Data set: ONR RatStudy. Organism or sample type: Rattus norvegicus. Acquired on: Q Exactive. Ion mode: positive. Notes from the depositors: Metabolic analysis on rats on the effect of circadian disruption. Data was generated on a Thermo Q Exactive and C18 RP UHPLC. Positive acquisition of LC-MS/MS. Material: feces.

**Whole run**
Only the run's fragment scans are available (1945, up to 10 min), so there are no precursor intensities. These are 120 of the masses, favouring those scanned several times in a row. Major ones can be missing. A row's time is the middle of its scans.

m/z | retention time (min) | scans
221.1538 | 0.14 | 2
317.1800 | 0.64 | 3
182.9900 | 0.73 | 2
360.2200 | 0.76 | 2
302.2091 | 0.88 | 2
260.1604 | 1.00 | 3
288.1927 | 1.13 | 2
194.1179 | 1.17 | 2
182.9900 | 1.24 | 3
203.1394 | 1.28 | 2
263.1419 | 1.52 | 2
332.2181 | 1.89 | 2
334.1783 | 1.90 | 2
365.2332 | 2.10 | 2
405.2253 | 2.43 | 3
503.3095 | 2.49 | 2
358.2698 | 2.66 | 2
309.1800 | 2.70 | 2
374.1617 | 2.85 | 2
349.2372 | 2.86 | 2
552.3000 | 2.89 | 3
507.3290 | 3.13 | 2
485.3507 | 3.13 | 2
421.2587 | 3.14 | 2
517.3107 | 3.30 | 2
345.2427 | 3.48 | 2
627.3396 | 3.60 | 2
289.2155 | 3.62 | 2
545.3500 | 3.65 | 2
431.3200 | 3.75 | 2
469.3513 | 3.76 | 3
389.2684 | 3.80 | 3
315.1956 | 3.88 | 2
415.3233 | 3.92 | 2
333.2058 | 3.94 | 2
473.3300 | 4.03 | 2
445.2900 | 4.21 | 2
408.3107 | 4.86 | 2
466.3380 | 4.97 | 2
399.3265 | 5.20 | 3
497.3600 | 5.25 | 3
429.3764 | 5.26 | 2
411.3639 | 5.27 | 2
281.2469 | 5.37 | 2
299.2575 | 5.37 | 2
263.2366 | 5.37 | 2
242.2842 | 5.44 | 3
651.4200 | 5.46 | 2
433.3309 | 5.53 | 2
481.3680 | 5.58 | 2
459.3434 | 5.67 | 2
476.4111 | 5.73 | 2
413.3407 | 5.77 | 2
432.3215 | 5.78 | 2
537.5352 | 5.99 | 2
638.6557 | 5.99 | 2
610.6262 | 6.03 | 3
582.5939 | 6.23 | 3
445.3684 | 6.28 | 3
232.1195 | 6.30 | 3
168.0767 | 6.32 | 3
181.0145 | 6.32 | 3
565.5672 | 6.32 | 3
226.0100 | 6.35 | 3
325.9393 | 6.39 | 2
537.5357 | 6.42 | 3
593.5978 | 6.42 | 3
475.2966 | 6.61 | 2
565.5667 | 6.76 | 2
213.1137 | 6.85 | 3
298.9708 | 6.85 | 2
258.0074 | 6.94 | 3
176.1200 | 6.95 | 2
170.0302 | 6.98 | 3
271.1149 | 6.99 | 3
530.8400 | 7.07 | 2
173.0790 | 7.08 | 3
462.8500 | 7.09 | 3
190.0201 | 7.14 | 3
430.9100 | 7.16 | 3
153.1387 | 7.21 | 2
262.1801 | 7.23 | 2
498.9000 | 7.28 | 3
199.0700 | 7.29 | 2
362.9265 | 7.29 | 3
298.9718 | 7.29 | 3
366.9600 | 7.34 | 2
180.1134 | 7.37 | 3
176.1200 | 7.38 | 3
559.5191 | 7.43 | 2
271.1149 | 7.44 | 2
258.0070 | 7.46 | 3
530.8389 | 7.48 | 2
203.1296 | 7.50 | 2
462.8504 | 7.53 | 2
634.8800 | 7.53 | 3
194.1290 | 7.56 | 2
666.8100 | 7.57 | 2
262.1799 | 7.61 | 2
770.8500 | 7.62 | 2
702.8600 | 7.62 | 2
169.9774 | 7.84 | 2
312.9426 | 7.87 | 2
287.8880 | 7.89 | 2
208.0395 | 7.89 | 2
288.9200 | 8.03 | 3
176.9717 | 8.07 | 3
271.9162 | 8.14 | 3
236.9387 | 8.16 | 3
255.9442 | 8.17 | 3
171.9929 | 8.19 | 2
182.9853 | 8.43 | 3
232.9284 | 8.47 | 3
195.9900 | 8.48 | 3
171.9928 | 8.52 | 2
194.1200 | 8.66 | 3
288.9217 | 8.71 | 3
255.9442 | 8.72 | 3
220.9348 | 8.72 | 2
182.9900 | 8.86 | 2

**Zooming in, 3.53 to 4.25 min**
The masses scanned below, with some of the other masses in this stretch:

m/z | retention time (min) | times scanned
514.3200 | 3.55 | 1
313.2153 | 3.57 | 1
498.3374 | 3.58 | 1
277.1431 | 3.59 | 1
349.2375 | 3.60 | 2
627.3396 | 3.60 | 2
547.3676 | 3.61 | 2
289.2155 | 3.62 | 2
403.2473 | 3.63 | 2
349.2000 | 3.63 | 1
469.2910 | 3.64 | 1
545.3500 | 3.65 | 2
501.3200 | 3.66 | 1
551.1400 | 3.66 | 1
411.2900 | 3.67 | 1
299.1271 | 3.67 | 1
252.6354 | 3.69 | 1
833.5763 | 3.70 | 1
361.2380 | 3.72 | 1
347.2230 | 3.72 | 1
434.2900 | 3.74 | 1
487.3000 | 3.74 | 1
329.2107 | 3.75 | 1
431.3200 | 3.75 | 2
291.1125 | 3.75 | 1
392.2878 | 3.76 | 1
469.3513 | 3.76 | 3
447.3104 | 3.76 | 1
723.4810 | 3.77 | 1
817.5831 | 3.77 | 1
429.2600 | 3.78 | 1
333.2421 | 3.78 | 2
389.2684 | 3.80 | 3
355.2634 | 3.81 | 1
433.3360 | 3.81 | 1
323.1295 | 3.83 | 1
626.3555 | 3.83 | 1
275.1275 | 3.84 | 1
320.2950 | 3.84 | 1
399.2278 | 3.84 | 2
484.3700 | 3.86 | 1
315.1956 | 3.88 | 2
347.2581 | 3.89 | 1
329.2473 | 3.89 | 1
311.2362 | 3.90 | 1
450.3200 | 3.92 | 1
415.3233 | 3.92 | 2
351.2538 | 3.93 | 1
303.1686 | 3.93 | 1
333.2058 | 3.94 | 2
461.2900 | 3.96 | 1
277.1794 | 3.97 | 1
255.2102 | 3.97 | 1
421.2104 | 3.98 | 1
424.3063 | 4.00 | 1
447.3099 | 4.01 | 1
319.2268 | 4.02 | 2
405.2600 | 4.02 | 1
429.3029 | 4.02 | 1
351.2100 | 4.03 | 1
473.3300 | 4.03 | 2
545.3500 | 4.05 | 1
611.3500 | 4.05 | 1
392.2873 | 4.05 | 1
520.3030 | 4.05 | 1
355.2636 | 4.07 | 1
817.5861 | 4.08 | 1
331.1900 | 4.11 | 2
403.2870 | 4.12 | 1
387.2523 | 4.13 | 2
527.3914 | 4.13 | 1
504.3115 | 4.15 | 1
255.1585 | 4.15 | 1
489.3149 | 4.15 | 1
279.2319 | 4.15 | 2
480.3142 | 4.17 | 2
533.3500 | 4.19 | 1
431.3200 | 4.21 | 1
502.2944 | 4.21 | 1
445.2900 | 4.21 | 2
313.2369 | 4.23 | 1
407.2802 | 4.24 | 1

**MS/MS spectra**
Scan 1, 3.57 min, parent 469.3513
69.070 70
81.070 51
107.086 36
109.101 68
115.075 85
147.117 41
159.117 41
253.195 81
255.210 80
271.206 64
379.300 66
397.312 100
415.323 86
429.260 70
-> C27H49O6+; most likely C27H48O6 as [M+H]+. No structure assigned. (p = 0.83). Likely class: Steroids and steroid derivatives. A better scan would help confirm this.
Peak formulas, by exact mass: m/z 69.070 C5H9+; m/z 81.070 C6H9+; m/z 107.086 C8H11+; m/z 109.101 C8H13+; m/z 115.075 C6H11O2+; m/z 147.117 C11H15+; m/z 159.117 C12H15+; m/z 253.195 C19H25+; m/z 255.210 C19H27+; m/z 379.300 C27H39O+; m/z 397.312 C27H41O2+; m/z 415.323 C27H43O3+

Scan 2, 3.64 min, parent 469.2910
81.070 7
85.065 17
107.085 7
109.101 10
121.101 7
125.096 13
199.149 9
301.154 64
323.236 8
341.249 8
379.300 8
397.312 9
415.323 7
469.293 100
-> C27H42NaO5+; most likely C27H42O5 as [M+Na]+. No structure assigned. A better scan would help confirm this. (p = 0.87).
Peak formulas, by exact mass: m/z 81.070 C6H9+; m/z 85.065 C5H9O+; m/z 107.085 C8H11+; m/z 109.101 C8H13+; m/z 121.101 C9H13+; m/z 125.096 C8H13O+; m/z 199.149 C15H19+; m/z 341.249 C23H33O2+; m/z 469.293 precursor

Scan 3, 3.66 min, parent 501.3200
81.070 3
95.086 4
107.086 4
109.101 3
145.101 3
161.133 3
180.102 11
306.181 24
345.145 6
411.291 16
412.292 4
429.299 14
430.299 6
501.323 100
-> Small ions: 161.133 C12H17+, 145.101 C11H13+, 109.101 C8H13+, 107.086 C8H11+, 95.086 C7H11+, 81.070 C6H9+.

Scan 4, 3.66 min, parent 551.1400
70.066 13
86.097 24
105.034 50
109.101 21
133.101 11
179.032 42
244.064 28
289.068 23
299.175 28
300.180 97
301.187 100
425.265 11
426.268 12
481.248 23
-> Small ions: 133.101 C10H13+, 109.101 C8H13+, 86.097 C5H12N+, 70.066 C4H8N+. Commonly read as 86.097 (leucine or isoleucine immonium), though other structures fit.

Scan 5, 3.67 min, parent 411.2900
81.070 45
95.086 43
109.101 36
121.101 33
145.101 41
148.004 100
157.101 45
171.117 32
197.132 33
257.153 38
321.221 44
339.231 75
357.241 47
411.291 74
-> C27H39O3+; most likely C27H42O5 as [M+H-2H2O]+. No structure assigned. (p = 0.73). Likely class: Steroids and steroid derivatives.
Peak formulas, by exact mass: m/z 81.070 C6H9+; m/z 95.086 C7H11+; m/z 109.101 C8H13+; m/z 121.101 C9H13+; m/z 145.101 C11H13+; m/z 157.101 C12H13+; m/z 171.117 C13H15+; m/z 197.132 C15H17+; m/z 257.153 C17H21O2+; m/z 321.221 C23H29O+; m/z 339.231 C23H31O2+; m/z 357.241 C23H33O3+; m/z 411.291 precursor

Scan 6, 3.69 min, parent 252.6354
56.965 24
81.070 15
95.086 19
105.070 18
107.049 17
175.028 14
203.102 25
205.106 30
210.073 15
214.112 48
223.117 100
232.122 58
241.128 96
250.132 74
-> Unknown.

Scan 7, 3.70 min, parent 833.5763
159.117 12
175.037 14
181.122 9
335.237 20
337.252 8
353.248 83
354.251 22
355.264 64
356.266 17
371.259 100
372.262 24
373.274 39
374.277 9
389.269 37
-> Small ions: 159.117 C12H15+.

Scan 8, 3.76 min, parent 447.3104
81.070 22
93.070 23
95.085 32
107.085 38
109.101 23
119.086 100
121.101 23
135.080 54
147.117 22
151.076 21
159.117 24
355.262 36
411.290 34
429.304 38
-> Composition C27H43O5+; not identified further. (p = 0.99).
Ranked candidates for C27H42O5 [M+H]+: 6% 23S,25R-1-alpha-25-hydroxy vitamin D3-26,23-lactol, C=C1C(=CC=C2CCCC3(C)C2CCC3C(C)CC2CC(C)(O)C(O)O2)CC(O)CC1O; 4% trihydroxy-24-oxocalciol, C=C1C(=CC=C2CCCC3(C)C2CCC3C(C)CC(O)C(=O)C(C)(C)O)CC(O)CC1O; 90% other
Peak formulas, by exact mass: m/z 81.070 C6H9+; m/z 93.070 C7H9+; m/z 95.085 C7H11+; m/z 107.085 C8H11+; m/z 109.101 C8H13+; m/z 119.086 C9H11+; m/z 121.101 C9H13+; m/z 135.080 C9H11O+; m/z 147.117 C11H15+; m/z 151.076 C9H11O2+; m/z 159.117 C12H15+; m/z 355.262 C24H35O2+; m/z 411.290 C27H39O3+

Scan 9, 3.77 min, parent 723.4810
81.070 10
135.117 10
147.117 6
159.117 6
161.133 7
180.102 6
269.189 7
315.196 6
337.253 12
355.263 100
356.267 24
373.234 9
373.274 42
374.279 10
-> Tentative composition C42H68NaO8+. Another ion of the same compound would help confirm this. (p = 0.65).
Peak formulas, by exact mass: m/z 81.070 C6H9+; m/z 135.117 C10H15+; m/z 147.117 C11H15+; m/z 159.117 C12H15+; m/z 161.133 C12H17+; m/z 373.234 C21H34NaO4+

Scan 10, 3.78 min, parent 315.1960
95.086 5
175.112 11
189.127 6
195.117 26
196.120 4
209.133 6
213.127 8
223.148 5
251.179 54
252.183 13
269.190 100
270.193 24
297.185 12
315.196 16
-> Composition C20H27O3+; not identified further. (p = 1.00). Likely class: Prenol lipids.
Peak formulas, by exact mass: m/z 95.086 C7H11+; m/z 175.112 C12H15O+; m/z 189.127 C13H17O+; m/z 195.117 C15H15+; m/z 209.133 C16H17+; m/z 213.127 C15H17O+; m/z 223.148 C17H19+; m/z 251.179 C19H23+; m/z 269.190 C19H25O+; m/z 297.185 C20H25O2+; m/z 315.196 precursor

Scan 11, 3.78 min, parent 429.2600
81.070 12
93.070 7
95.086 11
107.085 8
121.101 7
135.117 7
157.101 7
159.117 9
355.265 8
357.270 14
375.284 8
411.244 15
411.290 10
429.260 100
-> C24H38NaO5+; most likely C24H38O5 as [M+Na]+. No structure assigned. A better scan would help confirm this. (p = 0.72).
Ranked candidates for C24H38O5 [M+Na]+: 13% 3beta,7alpha,12alpha-Trihydroxychol-5-en-24-oic Acid, CC(CCC(=O)O)C1CCC2C3C(O)C=C4CC(O)CCC4(C)C3CC(O)C12C; 87% other
Peak formulas, by exact mass: m/z 81.070 C6H9+; m/z 93.070 C7H9+; m/z 95.086 C7H11+; m/z 107.085 C8H11+; m/z 121.101 C9H13+; m/z 135.117 C10H15+; m/z 157.101 C12H13+; m/z 159.117 C12H15+; m/z 355.265 C24H35O2+; m/z 429.260 precursor

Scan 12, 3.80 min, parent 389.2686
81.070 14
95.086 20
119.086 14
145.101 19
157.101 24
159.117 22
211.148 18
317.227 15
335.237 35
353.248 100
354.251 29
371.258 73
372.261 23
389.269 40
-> Composition C24H37O4+; not identified further. (p = 1.00). Likely class: Steroids and steroid derivatives.
Peak formulas, by exact mass: m/z 81.070 C6H9+; m/z 95.086 C7H11+; m/z 119.086 C9H11+; m/z 145.101 C11H13+; m/z 157.101 C12H13+; m/z 159.117 C12H15+; m/z 211.148 C16H19+; m/z 317.227 C24H29+; m/z 335.237 C24H31O+; m/z 353.248 C24H33O2+; m/z 371.258 C24H35O3+; m/z 389.269 precursor

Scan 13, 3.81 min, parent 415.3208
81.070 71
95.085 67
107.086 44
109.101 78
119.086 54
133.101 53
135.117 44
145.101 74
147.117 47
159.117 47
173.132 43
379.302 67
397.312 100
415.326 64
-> Precursor loses H2O to 397.312, 2 H2O to 379.302. Small ions: 173.132 C13H17+, 159.117 C12H15+, 147.117 C11H15+, 145.101 C11H13+, 135.117 C10H15+, 133.101 C10H13+, 119.086 C9H11+, 109.101 C8H13+, 107.086 C8H11+, 95.085 C7H11+, 81.070 C6H9+.

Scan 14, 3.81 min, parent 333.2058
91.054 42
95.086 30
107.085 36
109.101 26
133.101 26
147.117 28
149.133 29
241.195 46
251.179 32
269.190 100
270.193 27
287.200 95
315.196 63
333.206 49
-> C20H29O4+; most likely C20H28O4 as [M+H]+. No structure assigned. (p = 0.84).
Peak formulas, by exact mass: m/z 91.054 C7H7+; m/z 95.086 C7H11+; m/z 107.085 C8H11+; m/z 109.101 C8H13+; m/z 133.101 C10H13+; m/z 147.117 C11H15+; m/z 149.133 C11H17+; m/z 241.195 C18H25+; m/z 251.179 C19H23+; m/z 269.190 C19H25O+; m/z 287.200 C19H27O2+; m/z 315.196 C20H27O3+; m/z 333.206 precursor

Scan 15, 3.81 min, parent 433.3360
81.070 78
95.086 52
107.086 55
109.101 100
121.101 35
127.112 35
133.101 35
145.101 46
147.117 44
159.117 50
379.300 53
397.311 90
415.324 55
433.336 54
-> Precursor loses H2O to 415.324. Small ions: 159.117 C12H15+, 147.117 C11H15+, 145.101 C11H13+, 133.101 C10H13+, 121.101 C9H13+, 109.101 C8H13+, 107.086 C8H11+, 95.086 C7H11+, 81.070 C6H9+. Tentative formulas, best first: C24H49O4S+, score 0.24.

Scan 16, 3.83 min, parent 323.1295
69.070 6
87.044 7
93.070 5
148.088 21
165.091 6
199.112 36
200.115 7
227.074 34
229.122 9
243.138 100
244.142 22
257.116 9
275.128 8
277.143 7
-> Small ions: 93.070 C7H9+, 87.044 C4H7O2+, 69.070 C5H9+.

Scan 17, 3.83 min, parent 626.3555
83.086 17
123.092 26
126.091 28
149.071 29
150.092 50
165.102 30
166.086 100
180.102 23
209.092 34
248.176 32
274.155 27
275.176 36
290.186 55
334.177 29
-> Tentative composition C33H48N5O7+. Another ion of the same compound would help confirm this. (p = 0.53).
Peak formulas, by exact mass: m/z 83.086 C6H11+; m/z 123.092 C7H11N2+; m/z 126.091 C7H12NO+; m/z 149.071 C8H9N2O+; m/z 150.092 C9H12NO+; m/z 165.102 C9H13N2O+; m/z 166.086 C9H12NO2+; m/z 180.102 C10H14NO2+; m/z 209.092 C10H13N2O3+; m/z 248.176 C14H22N3O+; m/z 274.155 C15H20N3O2+; m/z 275.176 C16H23N2O2+; m/z 290.186 C16H24N3O2+; m/z 334.177 C17H24N3O4+

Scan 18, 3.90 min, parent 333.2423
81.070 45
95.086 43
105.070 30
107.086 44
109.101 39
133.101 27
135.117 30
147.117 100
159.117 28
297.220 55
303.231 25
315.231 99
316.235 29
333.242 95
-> Composition C21H33O3+; not identified further. (p = 1.00). Likely class: Steroids and steroid derivatives.
Peak formulas, by exact mass: m/z 81.070 C6H9+; m/z 95.086 C7H11+; m/z 105.070 C8H9+; m/z 107.086 C8H11+; m/z 109.101 C8H13+; m/z 133.101 C10H13+; m/z 135.117 C10H15+; m/z 147.117 C11H15+; m/z 159.117 C12H15+; m/z 297.220 C21H29O+; m/z 303.231 C20H31O2+; m/z 315.231 C21H31O2+; m/z 333.242 precursor

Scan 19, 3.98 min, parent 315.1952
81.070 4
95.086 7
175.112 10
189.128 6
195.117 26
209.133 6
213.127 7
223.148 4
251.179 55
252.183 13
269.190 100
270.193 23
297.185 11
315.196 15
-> Comes out with scan 14, and the two masses fit one molecule, C20H28O4, as [M+H]+ there and [M+H-H2O]+ here. The ion is then C20H27O3+.
Peak formulas, by exact mass: m/z 81.070 C6H9+; m/z 95.086 C7H11+; m/z 175.112 C12H15O+; m/z 189.128 C13H17O+; m/z 195.117 C15H15+; m/z 209.133 C16H17+; m/z 213.127 C15H17O+; m/z 223.148 C17H19+; m/z 251.179 C19H23+; m/z 269.190 C19H25O+; m/z 297.185 C20H25O2+; m/z 315.196 precursor

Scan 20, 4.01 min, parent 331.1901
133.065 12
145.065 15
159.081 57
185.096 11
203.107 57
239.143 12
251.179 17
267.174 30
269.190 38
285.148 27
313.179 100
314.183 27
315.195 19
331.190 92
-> Composition C20H27O4+; not identified further. (p = 1.00). Likely class: Prenol lipids.
Peak formulas, by exact mass: m/z 133.065 C9H9O+; m/z 145.065 C10H9O+; m/z 159.081 C11H11O+; m/z 185.096 C13H13O+; m/z 203.107 C13H15O2+; m/z 239.143 C17H19O+; m/z 251.179 C19H23+; m/z 267.174 C19H23O+; m/z 269.190 C19H25O+; m/z 285.148 C18H21O3+; m/z 313.179 C20H25O3+; m/z 331.190 precursor

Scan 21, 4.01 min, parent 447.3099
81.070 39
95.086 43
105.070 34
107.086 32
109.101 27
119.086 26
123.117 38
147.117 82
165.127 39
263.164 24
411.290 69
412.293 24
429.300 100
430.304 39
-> Composition C27H43O5+; not identified further. (p = 0.93).
Peak formulas, by exact mass: m/z 81.070 C6H9+; m/z 95.086 C7H11+; m/z 105.070 C8H9+; m/z 107.086 C8H11+; m/z 109.101 C8H13+; m/z 119.086 C9H11+; m/z 123.117 C9H15+; m/z 147.117 C11H15+; m/z 165.127 C11H17O+; m/z 263.164 C16H23O3+; m/z 411.290 C27H39O3+; m/z 429.300 C27H41O4+

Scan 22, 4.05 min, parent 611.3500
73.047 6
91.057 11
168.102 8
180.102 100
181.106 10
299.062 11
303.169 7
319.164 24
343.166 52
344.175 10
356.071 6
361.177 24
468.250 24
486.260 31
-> Unassigned.

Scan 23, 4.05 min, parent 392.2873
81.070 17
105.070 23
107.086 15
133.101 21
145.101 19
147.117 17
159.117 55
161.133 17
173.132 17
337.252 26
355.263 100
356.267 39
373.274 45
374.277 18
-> C24H39O4+; most likely C24H38O4 as [M+H]+. No structure assigned. (p = 0.76) Likely class: Steroids and steroid derivatives. What was isolated is the M+1 isotope of that ion.

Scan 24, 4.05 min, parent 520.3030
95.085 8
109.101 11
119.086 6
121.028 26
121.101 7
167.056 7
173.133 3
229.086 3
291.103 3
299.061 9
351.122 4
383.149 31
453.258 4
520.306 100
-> Small ions: 173.133 C13H17+, 121.101 C9H13+, 119.086 C9H11+, 109.101 C8H13+, 95.085 C7H11+.

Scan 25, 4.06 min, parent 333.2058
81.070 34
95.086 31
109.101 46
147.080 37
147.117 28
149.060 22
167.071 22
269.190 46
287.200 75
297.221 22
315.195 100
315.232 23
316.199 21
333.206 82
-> Composition C20H29O4+; not identified further. (p = 1.00).
Peak formulas, by exact mass: m/z 81.070 C6H9+; m/z 95.086 C7H11+; m/z 109.101 C8H13+; m/z 147.080 C10H11O+; m/z 147.117 C11H15+; m/z 149.060 C9H9O2+; m/z 167.071 C9H11O3+; m/z 269.190 C19H25O+; m/z 287.200 C19H27O2+; m/z 315.195 C20H27O3+; m/z 333.206 precursor

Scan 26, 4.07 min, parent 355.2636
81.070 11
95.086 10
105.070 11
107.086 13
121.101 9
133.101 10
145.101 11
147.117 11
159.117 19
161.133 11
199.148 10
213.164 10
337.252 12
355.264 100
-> Composition C24H35O2+; not identified further. (p = 1.00). Likely class: Steroids and steroid derivatives.
Peak formulas, by exact mass: m/z 81.070 C6H9+; m/z 95.086 C7H11+; m/z 105.070 C8H9+; m/z 107.086 C8H11+; m/z 121.101 C9H13+; m/z 133.101 C10H13+; m/z 145.101 C11H13+; m/z 147.117 C11H15+; m/z 159.117 C12H15+; m/z 161.133 C12H17+; m/z 199.148 C15H19+; m/z 213.164 C16H21+; m/z 337.252 C24H33O+; m/z 355.264 precursor

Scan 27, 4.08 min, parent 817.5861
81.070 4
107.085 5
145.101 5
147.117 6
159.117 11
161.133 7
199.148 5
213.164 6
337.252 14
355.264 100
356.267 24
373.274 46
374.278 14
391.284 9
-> Composition C48H81O10+; not identified further. (p = 1.00). Likely class: Steroids and steroid derivatives.
Peak formulas, by exact mass: m/z 81.070 C6H9+; m/z 107.085 C8H11+; m/z 145.101 C11H13+; m/z 147.117 C11H15+; m/z 159.117 C12H15+; m/z 161.133 C12H17+; m/z 199.148 C15H19+; m/z 213.164 C16H21+; m/z 337.252 C24H33O+; m/z 355.264 C24H35O2+; m/z 373.274 C24H37O3+; m/z 391.284 C24H39O4+

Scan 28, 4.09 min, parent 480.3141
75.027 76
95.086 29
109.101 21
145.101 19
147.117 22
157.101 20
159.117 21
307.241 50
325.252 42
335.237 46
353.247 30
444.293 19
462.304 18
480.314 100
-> C27H46NO4S+; most likely C27H45NO4S as [M+H]+. No structure assigned. (p = 0.96). Likely class: Steroids and steroid derivatives.
Ranked candidates for C27H45NO4S [M+H]+: 11% CSCCNC(=O)C=CC(C)C1CCC2C3C(O)C(O)C4CC(O)CCC4(C)C3CCC12C (in silico); 4% CSCCNC(=O)CC=C(C)C1CCC2C3C(O)CC4CC(O)CCC4(C)C3CC(O)C12C (in silico); 85% other
Peak formulas, by exact mass: m/z 75.027 C3H7S+; m/z 95.086 C7H11+; m/z 109.101 C8H13+; m/z 145.101 C11H13+; m/z 147.117 C11H15+; m/z 157.101 C12H13+; m/z 159.117 C12H15+; m/z 325.252 C23H33O+; m/z 335.237 C24H31O+; m/z 353.247 C24H33O2+; m/z 444.293 C27H42NO2S+; m/z 462.304 C27H44NO3S+; m/z 480.314 precursor

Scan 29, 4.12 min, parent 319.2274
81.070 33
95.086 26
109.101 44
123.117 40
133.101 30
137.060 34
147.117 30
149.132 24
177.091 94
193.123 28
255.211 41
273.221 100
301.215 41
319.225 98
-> C20H31O3+; most likely C20H30O3 as [M+H]+. No structure assigned. (p = 0.80). Likely class: Prenol lipids.
Ranked candidates: 7% C=C1CCC2C(C)(C(=O)O)CCCC2(C)C1CCC(=CCO)CO as [M+H-H2O]+; 6% Isosteviol, CC12CCC3C(CCC4C(C)(C(=O)O)CCCC34C)(CC1=O)C2 as [M+H]+; 4% Steviol, C=C1CC23CCC4C(C)(C(=O)O)CCCC4(C)C2CCC1(O)C3 as [M+H]+; 83% other
Peak formulas, by exact mass: m/z 81.070 C6H9+; m/z 95.086 C7H11+; m/z 109.101 C8H13+; m/z 123.117 C9H15+; m/z 133.101 C10H13+; m/z 137.060 C8H9O2+; m/z 147.117 C11H15+; m/z 149.132 C11H17+; m/z 177.091 C11H13O2+; m/z 193.123 C12H17O2+; m/z 255.211 C19H27+; m/z 273.221 C19H29O+; m/z 301.215 C20H29O2+; m/z 319.225 precursor

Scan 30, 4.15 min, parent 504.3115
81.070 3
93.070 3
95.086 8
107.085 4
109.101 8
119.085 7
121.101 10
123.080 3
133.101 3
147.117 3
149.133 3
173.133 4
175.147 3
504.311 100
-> Small ions: 173.133 C13H17+, 149.133 C11H17+, 147.117 C11H15+, 133.101 C10H13+, 121.101 C9H13+, 119.085 C9H11+, 109.101 C8H13+, 107.085 C8H11+, 95.086 C7H11+, 93.070 C7H9+, 81.070 C6H9+. Tentative formulas, best first: C32H42NO4+, score 0.41.

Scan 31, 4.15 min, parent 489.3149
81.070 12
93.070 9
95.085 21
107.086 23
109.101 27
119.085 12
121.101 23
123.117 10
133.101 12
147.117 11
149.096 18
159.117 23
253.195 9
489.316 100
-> Tentative composition C27H46NaO6+. A better scan would help confirm this. (p = 0.74).
Peak formulas, by exact mass: m/z 81.070 C6H9+; m/z 93.070 C7H9+; m/z 95.085 C7H11+; m/z 107.086 C8H11+; m/z 109.101 C8H13+; m/z 119.085 C9H11+; m/z 121.101 C9H13+; m/z 123.117 C9H15+; m/z 133.101 C10H13+; m/z 147.117 C11H15+; m/z 149.096 C10H13O+; m/z 159.117 C12H15+; m/z 489.316 precursor

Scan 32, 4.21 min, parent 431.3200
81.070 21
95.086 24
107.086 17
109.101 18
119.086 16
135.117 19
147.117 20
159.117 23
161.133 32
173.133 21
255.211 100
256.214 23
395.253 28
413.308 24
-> Precursor loses H2O to 413.308. Small ions: 173.133 C13H17+, 161.133 C12H17+, 159.117 C12H15+, 147.117 C11H15+, 135.117 C10H15+, 119.086 C9H11+, 109.101 C8H13+, 107.086 C8H11+, 95.086 C7H11+, 81.070 C6H9+.

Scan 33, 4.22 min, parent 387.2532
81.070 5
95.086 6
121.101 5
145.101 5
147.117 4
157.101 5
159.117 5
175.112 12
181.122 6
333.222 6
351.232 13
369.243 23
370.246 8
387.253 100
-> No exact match. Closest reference: Muricholic acid, CC(CCC(=O)O)C1CCC2C3C(O)C(O)C4CC(O)CCC4(C)C3CCC12C ([M+H-2H2O]+ 373.2737), shifted by +13.9793 (+O -H2). That gives C24H35O4+. The formula is firmer than the structure.
Peak formulas, by exact mass: m/z 81.070 C6H9+; m/z 95.086 C7H11+; m/z 121.101 C9H13+; m/z 145.101 C11H13+; m/z 147.117 C11H15+; m/z 157.101 C12H13+; m/z 159.117 C12H15+; m/z 175.112 C12H15O+; m/z 181.122 C11H17O2+; m/z 333.222 C24H29O+; m/z 351.232 C24H31O2+; m/z 369.243 C24H33O3+; m/z 387.253 precursor

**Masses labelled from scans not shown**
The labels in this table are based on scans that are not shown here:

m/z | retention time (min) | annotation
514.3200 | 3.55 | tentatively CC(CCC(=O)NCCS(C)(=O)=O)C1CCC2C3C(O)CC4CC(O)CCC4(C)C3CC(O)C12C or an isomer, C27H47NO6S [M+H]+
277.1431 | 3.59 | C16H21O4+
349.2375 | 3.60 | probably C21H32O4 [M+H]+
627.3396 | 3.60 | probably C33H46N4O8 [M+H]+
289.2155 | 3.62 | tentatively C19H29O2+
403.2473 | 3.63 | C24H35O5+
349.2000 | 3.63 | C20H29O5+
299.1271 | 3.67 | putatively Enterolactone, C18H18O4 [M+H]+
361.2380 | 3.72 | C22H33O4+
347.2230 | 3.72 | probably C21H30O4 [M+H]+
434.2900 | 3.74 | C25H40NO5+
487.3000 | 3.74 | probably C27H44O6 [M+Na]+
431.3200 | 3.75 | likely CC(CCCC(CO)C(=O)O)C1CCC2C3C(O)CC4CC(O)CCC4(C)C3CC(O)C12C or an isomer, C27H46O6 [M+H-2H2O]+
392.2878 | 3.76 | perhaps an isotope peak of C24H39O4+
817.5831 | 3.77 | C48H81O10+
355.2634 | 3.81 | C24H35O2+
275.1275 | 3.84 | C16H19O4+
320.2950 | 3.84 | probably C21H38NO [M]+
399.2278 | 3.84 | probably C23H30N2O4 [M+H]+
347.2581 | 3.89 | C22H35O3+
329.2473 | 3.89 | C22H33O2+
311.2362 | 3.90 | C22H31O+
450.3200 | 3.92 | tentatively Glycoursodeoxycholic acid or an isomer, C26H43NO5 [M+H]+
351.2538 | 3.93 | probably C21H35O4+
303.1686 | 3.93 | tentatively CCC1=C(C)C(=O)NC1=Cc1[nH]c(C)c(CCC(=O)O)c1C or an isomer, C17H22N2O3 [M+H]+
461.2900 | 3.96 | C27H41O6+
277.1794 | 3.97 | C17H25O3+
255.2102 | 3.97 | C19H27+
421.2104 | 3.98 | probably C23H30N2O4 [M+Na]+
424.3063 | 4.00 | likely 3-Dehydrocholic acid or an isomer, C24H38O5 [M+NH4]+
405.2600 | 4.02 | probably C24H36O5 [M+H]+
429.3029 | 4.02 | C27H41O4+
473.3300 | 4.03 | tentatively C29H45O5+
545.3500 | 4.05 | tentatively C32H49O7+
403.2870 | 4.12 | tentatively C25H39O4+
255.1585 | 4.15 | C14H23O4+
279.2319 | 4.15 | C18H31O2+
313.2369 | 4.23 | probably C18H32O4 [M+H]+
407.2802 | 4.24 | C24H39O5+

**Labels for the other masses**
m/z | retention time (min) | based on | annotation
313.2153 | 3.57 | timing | probably [M+H-2H2O]+ of the molecule that gives 349.2375 (C21H32O4)
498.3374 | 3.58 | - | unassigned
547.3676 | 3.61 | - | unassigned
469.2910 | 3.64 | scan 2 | probably C27H42O5 [M+Na]+
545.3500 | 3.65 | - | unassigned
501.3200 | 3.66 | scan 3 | unassigned
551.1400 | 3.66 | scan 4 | unassigned
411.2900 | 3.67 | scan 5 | probably C27H42O5 [M+H-2H2O]+
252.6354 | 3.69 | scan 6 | unassigned
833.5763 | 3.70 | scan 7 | unassigned
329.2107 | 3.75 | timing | probably [M+H-H2O]+ of the molecule that gives 347.2230 (C21H30O4)
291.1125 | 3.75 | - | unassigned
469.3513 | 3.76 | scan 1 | probably C27H48O6 [M+H]+
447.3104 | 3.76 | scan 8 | C27H43O5+
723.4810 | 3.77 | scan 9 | tentatively C42H68NaO8+
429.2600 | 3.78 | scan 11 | probably C24H38O5 [M+Na]+
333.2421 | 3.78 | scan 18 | C21H33O3+
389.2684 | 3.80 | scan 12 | C24H37O4+
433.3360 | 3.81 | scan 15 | unassigned
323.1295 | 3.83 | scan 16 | unassigned
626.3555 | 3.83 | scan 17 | tentatively C33H48N5O7+
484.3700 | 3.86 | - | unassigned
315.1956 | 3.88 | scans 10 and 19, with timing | probably [M+H-H2O]+ of the molecule that gives 333.2058 (C20H28O4)
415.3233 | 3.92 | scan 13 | unassigned
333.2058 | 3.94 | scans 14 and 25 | probably C20H28O4 [M+H]+
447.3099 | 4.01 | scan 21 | C27H43O5+
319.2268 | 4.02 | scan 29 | probably C20H30O3 [M+H]+
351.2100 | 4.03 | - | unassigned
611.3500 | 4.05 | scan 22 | unassigned
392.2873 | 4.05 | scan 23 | perhaps an isotope peak of C24H39O4+
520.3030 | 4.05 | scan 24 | unassigned
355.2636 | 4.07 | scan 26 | C24H35O2+
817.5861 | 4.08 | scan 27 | C48H81O10+
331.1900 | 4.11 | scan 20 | C20H27O4+
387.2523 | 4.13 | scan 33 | C24H35O4+
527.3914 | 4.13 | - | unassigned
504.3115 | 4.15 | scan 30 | unassigned
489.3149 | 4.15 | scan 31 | tentatively C27H46NaO6+
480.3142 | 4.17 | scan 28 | probably C27H45NO4S [M+H]+
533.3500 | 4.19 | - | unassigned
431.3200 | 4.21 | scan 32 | unassigned
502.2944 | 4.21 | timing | probably [M+Na]+ of the molecule that gives 480.3142 (C27H45NO4S)
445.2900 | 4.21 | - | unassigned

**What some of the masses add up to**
- At 3.60 min, 2 masses probably come from one molecule, C21H32O4: 349.2375 [M+H]+ and 313.2153 [M+H-2H2O]+.
- At 3.72 min, 2 masses probably come from one molecule, C21H30O4: 347.2230 [M+H]+ and 329.2107 [M+H-H2O]+.
- At 3.94 min, 2 masses probably come from one molecule, C20H28O4: 333.2058 [M+H]+ and 315.1956 [M+H-H2O]+.
- At 4.17 min, 2 masses probably come from one molecule, C27H45NO4S: 480.3142 [M+H]+ and 502.2944 [M+Na]+.